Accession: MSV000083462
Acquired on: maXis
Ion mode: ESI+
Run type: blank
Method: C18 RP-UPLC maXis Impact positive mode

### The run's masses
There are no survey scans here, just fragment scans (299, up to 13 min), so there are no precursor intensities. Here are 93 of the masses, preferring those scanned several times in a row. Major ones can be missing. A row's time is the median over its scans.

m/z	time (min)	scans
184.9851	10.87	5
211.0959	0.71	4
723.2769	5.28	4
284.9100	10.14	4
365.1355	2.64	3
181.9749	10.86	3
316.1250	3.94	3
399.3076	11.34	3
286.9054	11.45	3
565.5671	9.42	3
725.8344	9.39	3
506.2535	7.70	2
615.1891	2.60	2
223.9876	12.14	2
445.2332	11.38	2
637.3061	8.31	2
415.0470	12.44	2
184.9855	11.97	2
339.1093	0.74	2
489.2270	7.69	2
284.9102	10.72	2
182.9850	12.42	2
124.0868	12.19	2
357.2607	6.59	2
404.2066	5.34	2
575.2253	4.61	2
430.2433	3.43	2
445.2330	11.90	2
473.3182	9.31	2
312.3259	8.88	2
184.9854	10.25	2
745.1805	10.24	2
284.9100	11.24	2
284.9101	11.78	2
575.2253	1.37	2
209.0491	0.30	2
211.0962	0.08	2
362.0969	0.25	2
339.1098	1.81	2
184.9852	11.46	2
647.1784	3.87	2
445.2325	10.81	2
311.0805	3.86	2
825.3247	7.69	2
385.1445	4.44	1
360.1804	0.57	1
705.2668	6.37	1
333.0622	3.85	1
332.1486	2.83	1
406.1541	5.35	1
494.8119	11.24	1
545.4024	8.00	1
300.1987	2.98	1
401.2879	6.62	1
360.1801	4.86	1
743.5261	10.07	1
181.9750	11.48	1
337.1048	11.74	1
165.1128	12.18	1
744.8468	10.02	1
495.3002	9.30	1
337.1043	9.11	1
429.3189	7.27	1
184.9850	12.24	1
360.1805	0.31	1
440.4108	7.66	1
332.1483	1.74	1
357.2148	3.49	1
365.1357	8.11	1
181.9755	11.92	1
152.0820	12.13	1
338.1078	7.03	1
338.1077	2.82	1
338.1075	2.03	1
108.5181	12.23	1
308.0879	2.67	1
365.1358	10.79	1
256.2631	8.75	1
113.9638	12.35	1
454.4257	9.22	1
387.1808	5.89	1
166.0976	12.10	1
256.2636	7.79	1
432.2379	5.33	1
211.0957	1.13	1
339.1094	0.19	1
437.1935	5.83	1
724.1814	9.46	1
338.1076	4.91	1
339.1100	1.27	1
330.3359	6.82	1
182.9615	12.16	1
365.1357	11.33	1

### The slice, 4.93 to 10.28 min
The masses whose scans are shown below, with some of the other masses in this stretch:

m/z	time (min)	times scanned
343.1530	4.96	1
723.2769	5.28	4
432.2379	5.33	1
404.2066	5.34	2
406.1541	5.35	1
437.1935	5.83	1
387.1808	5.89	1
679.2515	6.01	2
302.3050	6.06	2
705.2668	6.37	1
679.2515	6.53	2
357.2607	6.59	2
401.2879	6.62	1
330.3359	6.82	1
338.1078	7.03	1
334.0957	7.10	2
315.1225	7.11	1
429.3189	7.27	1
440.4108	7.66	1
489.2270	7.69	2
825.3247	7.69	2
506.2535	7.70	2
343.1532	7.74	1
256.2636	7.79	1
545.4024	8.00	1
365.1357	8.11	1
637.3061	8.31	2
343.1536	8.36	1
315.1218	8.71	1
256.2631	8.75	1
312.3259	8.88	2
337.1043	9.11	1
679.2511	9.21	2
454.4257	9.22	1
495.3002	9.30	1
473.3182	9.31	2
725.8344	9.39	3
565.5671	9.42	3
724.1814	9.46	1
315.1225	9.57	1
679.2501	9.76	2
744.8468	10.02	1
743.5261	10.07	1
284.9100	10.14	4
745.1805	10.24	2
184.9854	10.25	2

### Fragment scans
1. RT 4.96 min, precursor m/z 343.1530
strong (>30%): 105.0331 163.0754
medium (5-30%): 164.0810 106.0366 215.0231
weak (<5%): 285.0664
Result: Tentatively Di(propylene glycol) dibenzoate, CC(COCC(C)OC(=O)c1ccccc1)OC(=O)c1ccccc1 (C20H22O5, [M+H]+). Likely class: Benzene and substituted derivatives.
Fragment ions: 105.0331 C7H5O+; 163.0754 C10H11O2+
Structure candidates for C20H22O5 [M+H]+, most likely first: 0.60 Di(propylene glycol) dibenzoate, CC(COCC(C)OC(=O)c1ccccc1)OC(=O)c1ccccc1; 0.11 2-(2-benzoyloxypropoxy)propyl benzoate, CC(COC(=O)c1ccccc1)OCC(C)OC(=O)c1ccccc1; 0.10 3-(3-benzoyloxypropoxy)propyl benzoate, O=C(OCCCOCCCOC(=O)c1ccccc1)c1ccccc1; 0.09 2-(1-benzoyloxypropan-2-yloxy)propyl benzoate, CC(COC(=O)c1ccccc1)OC(C)COC(=O)c1ccccc1; 0.10 other

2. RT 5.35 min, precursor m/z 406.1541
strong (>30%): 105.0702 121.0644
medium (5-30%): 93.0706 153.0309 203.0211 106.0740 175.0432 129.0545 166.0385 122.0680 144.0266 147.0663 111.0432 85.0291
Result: Low-mass fragments fit 93.0706 C7H9+, 85.0291 C4H5O2+.

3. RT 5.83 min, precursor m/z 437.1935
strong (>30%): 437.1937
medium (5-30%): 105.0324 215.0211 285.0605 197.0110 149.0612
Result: Best ion formula, uncertain: C24H30NaO6+. This scan alone may not settle the call.

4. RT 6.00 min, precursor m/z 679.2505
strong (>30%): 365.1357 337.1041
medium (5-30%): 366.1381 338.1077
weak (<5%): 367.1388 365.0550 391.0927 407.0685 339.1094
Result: Candidate ion formulas, none certain: C29H43O18+, score 0.08.

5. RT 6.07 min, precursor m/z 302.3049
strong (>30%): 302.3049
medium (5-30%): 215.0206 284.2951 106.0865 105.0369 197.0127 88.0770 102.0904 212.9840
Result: Ion formula C18H40NO2+; adduct and structure open.
Fragment ions: 284.2951 C18H38NO+ (H2O lost); 302.3049 C18H40NO2+ (precursor)

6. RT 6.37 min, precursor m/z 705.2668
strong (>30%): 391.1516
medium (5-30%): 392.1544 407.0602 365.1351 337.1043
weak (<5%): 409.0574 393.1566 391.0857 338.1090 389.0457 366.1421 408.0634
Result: Candidate ion formulas, none certain: C42H41O10+, score 0.13.

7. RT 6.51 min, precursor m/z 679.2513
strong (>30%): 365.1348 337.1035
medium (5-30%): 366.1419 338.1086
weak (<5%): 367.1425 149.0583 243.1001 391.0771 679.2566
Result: C38H40NaO10+; most likely C19H20O5 as [2M+Na]+. No structure assigned. This ion alone may not settle the call.

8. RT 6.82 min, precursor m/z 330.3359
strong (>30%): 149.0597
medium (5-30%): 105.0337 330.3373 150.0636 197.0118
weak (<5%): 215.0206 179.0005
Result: Ion formula C20H44NO2+; adduct and structure open.

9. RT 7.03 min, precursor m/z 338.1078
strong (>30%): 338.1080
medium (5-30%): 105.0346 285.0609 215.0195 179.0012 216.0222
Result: Best ion formula, uncertain: C18H18NaO5+. The selected precursor is its M+1 isotope peak.

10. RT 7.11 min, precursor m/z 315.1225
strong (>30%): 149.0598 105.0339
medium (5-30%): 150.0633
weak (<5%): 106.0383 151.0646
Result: [M+H]+ of C18H18O5; probably Diethylene glycol dibenzoate, O=C(OCCOCCOC(=O)c1ccccc1)c1ccccc1 or a near isomer.
Fragment ions: 105.0339 C7H5O+; 149.0598 C9H9O2+
Structure candidates for C18H18O5 [M+H]+, most likely first: 0.42 Diethylene glycol dibenzoate, O=C(OCCOCCOC(=O)c1ccccc1)c1ccccc1; 0.58 other

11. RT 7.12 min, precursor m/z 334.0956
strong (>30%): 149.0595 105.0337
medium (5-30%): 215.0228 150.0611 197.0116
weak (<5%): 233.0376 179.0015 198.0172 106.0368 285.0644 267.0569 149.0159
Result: Candidate ion formulas, none certain: C15H17N3O4P+, score 0.11.

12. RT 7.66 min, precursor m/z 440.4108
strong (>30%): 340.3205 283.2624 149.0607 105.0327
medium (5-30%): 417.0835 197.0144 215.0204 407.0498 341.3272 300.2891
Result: Candidate ion formulas, none certain: C27H54NO3+, score 0.75. Top candidate: [M+H]+ of C27H53NO3. If C27H54NO3+: assigned ions: 340.3205 C21H42NO2+, 300.2891 C18H38NO2+, 283.2624 C18H35O2+, 105.0327 C7H5O+.

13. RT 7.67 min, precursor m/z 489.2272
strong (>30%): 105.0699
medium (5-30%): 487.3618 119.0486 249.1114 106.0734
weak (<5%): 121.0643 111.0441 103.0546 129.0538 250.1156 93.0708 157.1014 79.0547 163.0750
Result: Best ion formula, uncertain: C30H33O6+. This ion alone may not settle the call.
Fragment ions: 105.0699 C8H9+; 111.0441 C6H7O2+; 119.0486 C8H7O+; 121.0643 C8H9O+; 249.1114 C14H17O4+

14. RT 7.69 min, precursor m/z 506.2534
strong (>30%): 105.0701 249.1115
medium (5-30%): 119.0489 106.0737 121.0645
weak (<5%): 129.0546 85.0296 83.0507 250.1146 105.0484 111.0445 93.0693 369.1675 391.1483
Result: [M+NH4]+ of C30H32O6; a weak lead is Cc1ccc(C2OCC(C3OC(c4ccc(C)cc4)OC4COC(c5ccc(C)cc5)OC43)O2)cc1 or something close to it.
Fragment ions: 83.0507 C5H7O+; 85.0296 C4H5O2+; 105.0701 C8H9+; 119.0489 C8H7O+; 121.0645 C8H9O+; 129.0546 C6H9O3+; 249.1115 C14H17O4+
Structure candidates for C30H32O6 [M+NH4]+, most likely first: 0.19 Cc1ccc(C2OCC(C3OC(c4ccc(C)cc4)OC4COC(c5ccc(C)cc5)OC43)O2)cc1; 0.81 other

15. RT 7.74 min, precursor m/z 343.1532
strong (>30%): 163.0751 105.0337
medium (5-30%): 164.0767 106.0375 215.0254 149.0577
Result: Tentatively Di(propylene glycol) dibenzoate, CC(COCC(C)OC(=O)c1ccccc1)OC(=O)c1ccccc1 (C20H22O5, [M+H]+). Likely class: Benzene and substituted derivatives.
Fragment ions: 105.0337 C7H5O+; 163.0751 C10H11O2+
Structure candidates for C20H22O5 [M+H]+, most likely first: 0.61 Di(propylene glycol) dibenzoate, CC(COCC(C)OC(=O)c1ccccc1)OC(=O)c1ccccc1; 0.11 2-(2-benzoyloxypropoxy)propyl benzoate, CC(COC(=O)c1ccccc1)OCC(C)OC(=O)c1ccccc1; 0.10 3-(3-benzoyloxypropoxy)propyl benzoate, O=C(OCCCOCCCOC(=O)c1ccccc1)c1ccccc1; 0.09 2-(1-benzoyloxypropan-2-yloxy)propyl benzoate, CC(COC(=O)c1ccccc1)OC(C)COC(=O)c1ccccc1; 0.09 other

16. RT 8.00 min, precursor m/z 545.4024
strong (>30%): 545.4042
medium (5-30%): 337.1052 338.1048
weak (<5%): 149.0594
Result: Best ion formula, uncertain: C28H58NaO8+. This ion alone may not settle the call.

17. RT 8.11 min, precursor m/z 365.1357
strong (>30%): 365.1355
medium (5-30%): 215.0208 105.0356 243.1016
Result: Best ion formula, uncertain: C20H22NaO5+. This scan alone may not settle the call.

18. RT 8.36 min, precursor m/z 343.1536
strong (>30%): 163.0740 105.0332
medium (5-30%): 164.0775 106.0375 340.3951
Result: Tentatively Di(propylene glycol) dibenzoate, CC(COCC(C)OC(=O)c1ccccc1)OC(=O)c1ccccc1 (C20H22O5, [M+H]+). Likely class: Benzene and substituted derivatives.
Fragment ions: 105.0332 C7H5O+; 163.0740 C10H11O2+
Structure candidates for C20H22O5 [M+H]+, most likely first: 0.61 Di(propylene glycol) dibenzoate, CC(COCC(C)OC(=O)c1ccccc1)OC(=O)c1ccccc1; 0.11 2-(2-benzoyloxypropoxy)propyl benzoate, CC(COC(=O)c1ccccc1)OCC(C)OC(=O)c1ccccc1; 0.10 3-(3-benzoyloxypropoxy)propyl benzoate, O=C(OCCCOCCCOC(=O)c1ccccc1)c1ccccc1; 0.09 2-(1-benzoyloxypropan-2-yloxy)propyl benzoate, CC(COC(=O)c1ccccc1)OC(C)COC(=O)c1ccccc1; 0.09 other

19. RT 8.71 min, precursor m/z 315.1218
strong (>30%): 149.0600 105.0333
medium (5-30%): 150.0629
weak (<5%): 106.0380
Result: [M+H]+ of C18H18O5, probably Diethylene glycol dibenzoate, O=C(OCCOCCOC(=O)c1ccccc1)c1ccccc1. This scan alone may not settle the call.
Fragment ions: 105.0333 C7H5O+ benzoyl; 149.0600 C9H9O2+
Structure candidates for C18H18O5 [M+H]+, most likely first: 0.82 Diethylene glycol dibenzoate, O=C(OCCOCCOC(=O)c1ccccc1)c1ccccc1; 0.18 other

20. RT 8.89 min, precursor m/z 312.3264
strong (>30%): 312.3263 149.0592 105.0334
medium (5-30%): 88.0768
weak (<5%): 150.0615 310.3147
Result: Ion formula C20H42NO+; adduct and structure open. This scan alone may not settle the call.

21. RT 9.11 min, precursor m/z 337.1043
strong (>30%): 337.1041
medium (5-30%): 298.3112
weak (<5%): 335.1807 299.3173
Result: Best ion formula, uncertain: C18H18NaO5+. This scan alone may not settle the call.

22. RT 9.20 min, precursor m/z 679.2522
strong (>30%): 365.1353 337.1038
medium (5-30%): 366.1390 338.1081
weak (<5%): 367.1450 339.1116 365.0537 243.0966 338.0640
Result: Candidate ion formulas, none certain: C40H39O10+, score 0.17.

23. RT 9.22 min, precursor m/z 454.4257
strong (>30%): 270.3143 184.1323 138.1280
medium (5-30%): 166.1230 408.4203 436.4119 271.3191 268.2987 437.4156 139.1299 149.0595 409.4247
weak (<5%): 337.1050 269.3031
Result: [M+H]+ of C28H55NO3; a weak lead is 10-(octadecylamino)-10-oxodecanoic acid, CCCCCCCCCCCCCCCCCCNC(=O)CCCCCCCCC(=O)O or something close to it. Likely class: Fatty Acyls.
Fragment ions: 138.1280 C9H16N+; 166.1230 C10H16NO+; 184.1323 C10H18NO2+; 268.2987 C18H38N+; 270.3143 C18H40N+; 408.4203 C27H54NO+ (CH2O2 lost); 436.4119 C28H54NO2+ (H2O lost)

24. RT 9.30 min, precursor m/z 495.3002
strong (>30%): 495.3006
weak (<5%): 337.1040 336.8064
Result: Ion formula C29H45NaO3P+; adduct and structure open. This ion alone may not settle the call.

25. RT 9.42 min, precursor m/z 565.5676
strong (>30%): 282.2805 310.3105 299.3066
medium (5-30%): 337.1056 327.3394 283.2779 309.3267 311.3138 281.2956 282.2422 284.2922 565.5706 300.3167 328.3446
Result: [M+H]+ of C36H72N2O2; probably N-[2-(hexadecanoylamino)ethyl]octadecanamide, CCCCCCCCCCCCCCCCCC(=O)NCCNC(=O)CCCCCCCCCCCCCCC or a near isomer. Likely class: Fatty Acyls.
Fragment ions: 281.2956 C18H37N2+; 282.2422 C17H32NO2+; 282.2805 C18H36NO+; 283.2779 C17H35N2O+; 284.2922 C18H38NO+; 299.3066 C18H39N2O+; 309.3267 C20H41N2+; 310.3105 C20H40NO+; 327.3394 C20H43N2O+; 565.5706 C36H73N2O2+ (precursor)

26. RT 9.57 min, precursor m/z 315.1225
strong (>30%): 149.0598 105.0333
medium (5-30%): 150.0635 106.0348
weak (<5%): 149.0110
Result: [M+H]+ of C18H18O5; probably Diethylene glycol dibenzoate, O=C(OCCOCCOC(=O)c1ccccc1)c1ccccc1 or a near isomer.
Fragment ions: 105.0333 C7H5O+; 149.0598 C9H9O2+
Structure candidates for C18H18O5 [M+H]+, most likely first: 0.42 Diethylene glycol dibenzoate, O=C(OCCOCCOC(=O)c1ccccc1)c1ccccc1; 0.58 other

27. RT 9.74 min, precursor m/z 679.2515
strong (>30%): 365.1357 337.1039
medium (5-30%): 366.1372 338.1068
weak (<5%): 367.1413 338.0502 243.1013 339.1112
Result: Candidate ion formulas, none certain: C40H39O10+, score 0.12.

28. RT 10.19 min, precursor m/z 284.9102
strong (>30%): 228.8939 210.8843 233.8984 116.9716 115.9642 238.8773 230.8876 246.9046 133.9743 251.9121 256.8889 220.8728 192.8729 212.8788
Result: Likely inorganic or metal-containing ion.

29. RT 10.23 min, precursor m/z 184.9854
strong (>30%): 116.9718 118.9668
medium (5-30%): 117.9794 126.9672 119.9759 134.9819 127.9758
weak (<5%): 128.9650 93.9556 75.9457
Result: Likely inorganic or metal-containing ion.

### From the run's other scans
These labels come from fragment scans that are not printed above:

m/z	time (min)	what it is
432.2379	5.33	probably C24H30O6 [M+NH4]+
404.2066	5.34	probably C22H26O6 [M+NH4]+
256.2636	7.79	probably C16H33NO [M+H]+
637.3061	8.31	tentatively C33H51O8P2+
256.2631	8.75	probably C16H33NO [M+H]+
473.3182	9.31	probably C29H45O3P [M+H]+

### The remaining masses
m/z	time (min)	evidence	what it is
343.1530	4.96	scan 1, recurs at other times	tentatively Di(propylene glycol) dibenzoate, C20H22O5 [M+H]+, usually a lab contaminant (perhaps background, or a peak's tail)
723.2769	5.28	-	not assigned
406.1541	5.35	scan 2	not assigned
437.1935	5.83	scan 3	tentatively C24H30NaO6+
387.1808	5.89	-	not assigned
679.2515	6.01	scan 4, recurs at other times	not assigned (perhaps background, or a peak's tail)
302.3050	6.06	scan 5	C18H40NO2+
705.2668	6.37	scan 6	not assigned
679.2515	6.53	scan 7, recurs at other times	probably C19H20O5 [2M+Na]+ (perhaps background, or a peak's tail)
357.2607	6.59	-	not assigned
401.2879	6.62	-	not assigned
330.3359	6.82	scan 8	probably C20H44NO2+
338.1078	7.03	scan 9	perhaps an isotope peak of C18H18NaO5+
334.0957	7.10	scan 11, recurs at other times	not assigned (perhaps background, or a peak's tail)
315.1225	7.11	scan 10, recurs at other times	likely Diethylene glycol dibenzoate or an isomer, C18H18O5 [M+H]+, usually a lab contaminant (perhaps background, or a peak's tail)
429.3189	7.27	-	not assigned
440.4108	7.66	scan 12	not assigned
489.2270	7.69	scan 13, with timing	probably [M+H]+ of the molecule that gives 506.2535 (C30H32O6), usually a lab contaminant
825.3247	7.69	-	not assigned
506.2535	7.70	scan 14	tentatively Cc1ccc(C2OCC(C3OC(c4ccc(C)cc4)OC4COC(c5ccc(C)cc5)OC43)O2)cc1 or an isomer, C30H32O6 [M+NH4]+, usually a lab contaminant
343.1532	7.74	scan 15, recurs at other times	tentatively Di(propylene glycol) dibenzoate, C20H22O5 [M+H]+, usually a lab contaminant (perhaps background, or a peak's tail)
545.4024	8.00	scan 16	tentatively C28H58NaO8+
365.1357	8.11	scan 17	tentatively C20H22NaO5+
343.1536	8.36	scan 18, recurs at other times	tentatively Di(propylene glycol) dibenzoate, C20H22O5 [M+H]+, usually a lab contaminant (perhaps background, or a peak's tail)
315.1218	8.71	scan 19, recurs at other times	likely Diethylene glycol dibenzoate, C18H18O5 [M+H]+, usually a lab contaminant (perhaps background, or a peak's tail)
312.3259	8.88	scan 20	probably C20H42NO+
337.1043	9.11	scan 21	tentatively C18H18NaO5+
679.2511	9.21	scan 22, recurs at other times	not assigned (perhaps background, or a peak's tail)
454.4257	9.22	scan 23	tentatively 10-(octadecylamino)-10-oxodecanoic acid or an isomer, C28H55NO3 [M+H]+, usually a lab contaminant
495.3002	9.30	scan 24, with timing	probably [M+Na]+ of the molecule that gives 473.3182 (C29H45O3P)
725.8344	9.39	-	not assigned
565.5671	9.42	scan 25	likely N-[2-(hexadecanoylamino)ethyl]octadecanamide or an isomer, C36H72N2O2 [M+H]+, usually a lab contaminant
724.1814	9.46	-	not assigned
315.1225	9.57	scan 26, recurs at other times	likely Diethylene glycol dibenzoate or an isomer, C18H18O5 [M+H]+, usually a lab contaminant (perhaps background, or a peak's tail)
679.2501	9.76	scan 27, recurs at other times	not assigned (perhaps background, or a peak's tail)
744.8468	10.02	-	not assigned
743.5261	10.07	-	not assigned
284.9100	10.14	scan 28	probably an inorganic or metal-containing ion
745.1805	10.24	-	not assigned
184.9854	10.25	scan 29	probably an inorganic or metal-containing ion

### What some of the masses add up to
- At 7.70 min, 2 masses probably come from one molecule, tentatively Cc1ccc(C2OCC(C3OC(c4ccc(C)cc4)OC4COC(c5ccc(C)cc5)OC43)O2)cc1 or an isomer (C30H32O6), usually a lab contaminant: 506.2535 [M+NH4]+ and 489.2270 [M+H]+.
- At 9.31 min, 2 masses probably come from one molecule, C29H45O3P: 473.3182 [M+H]+ and 495.3002 [M+Na]+.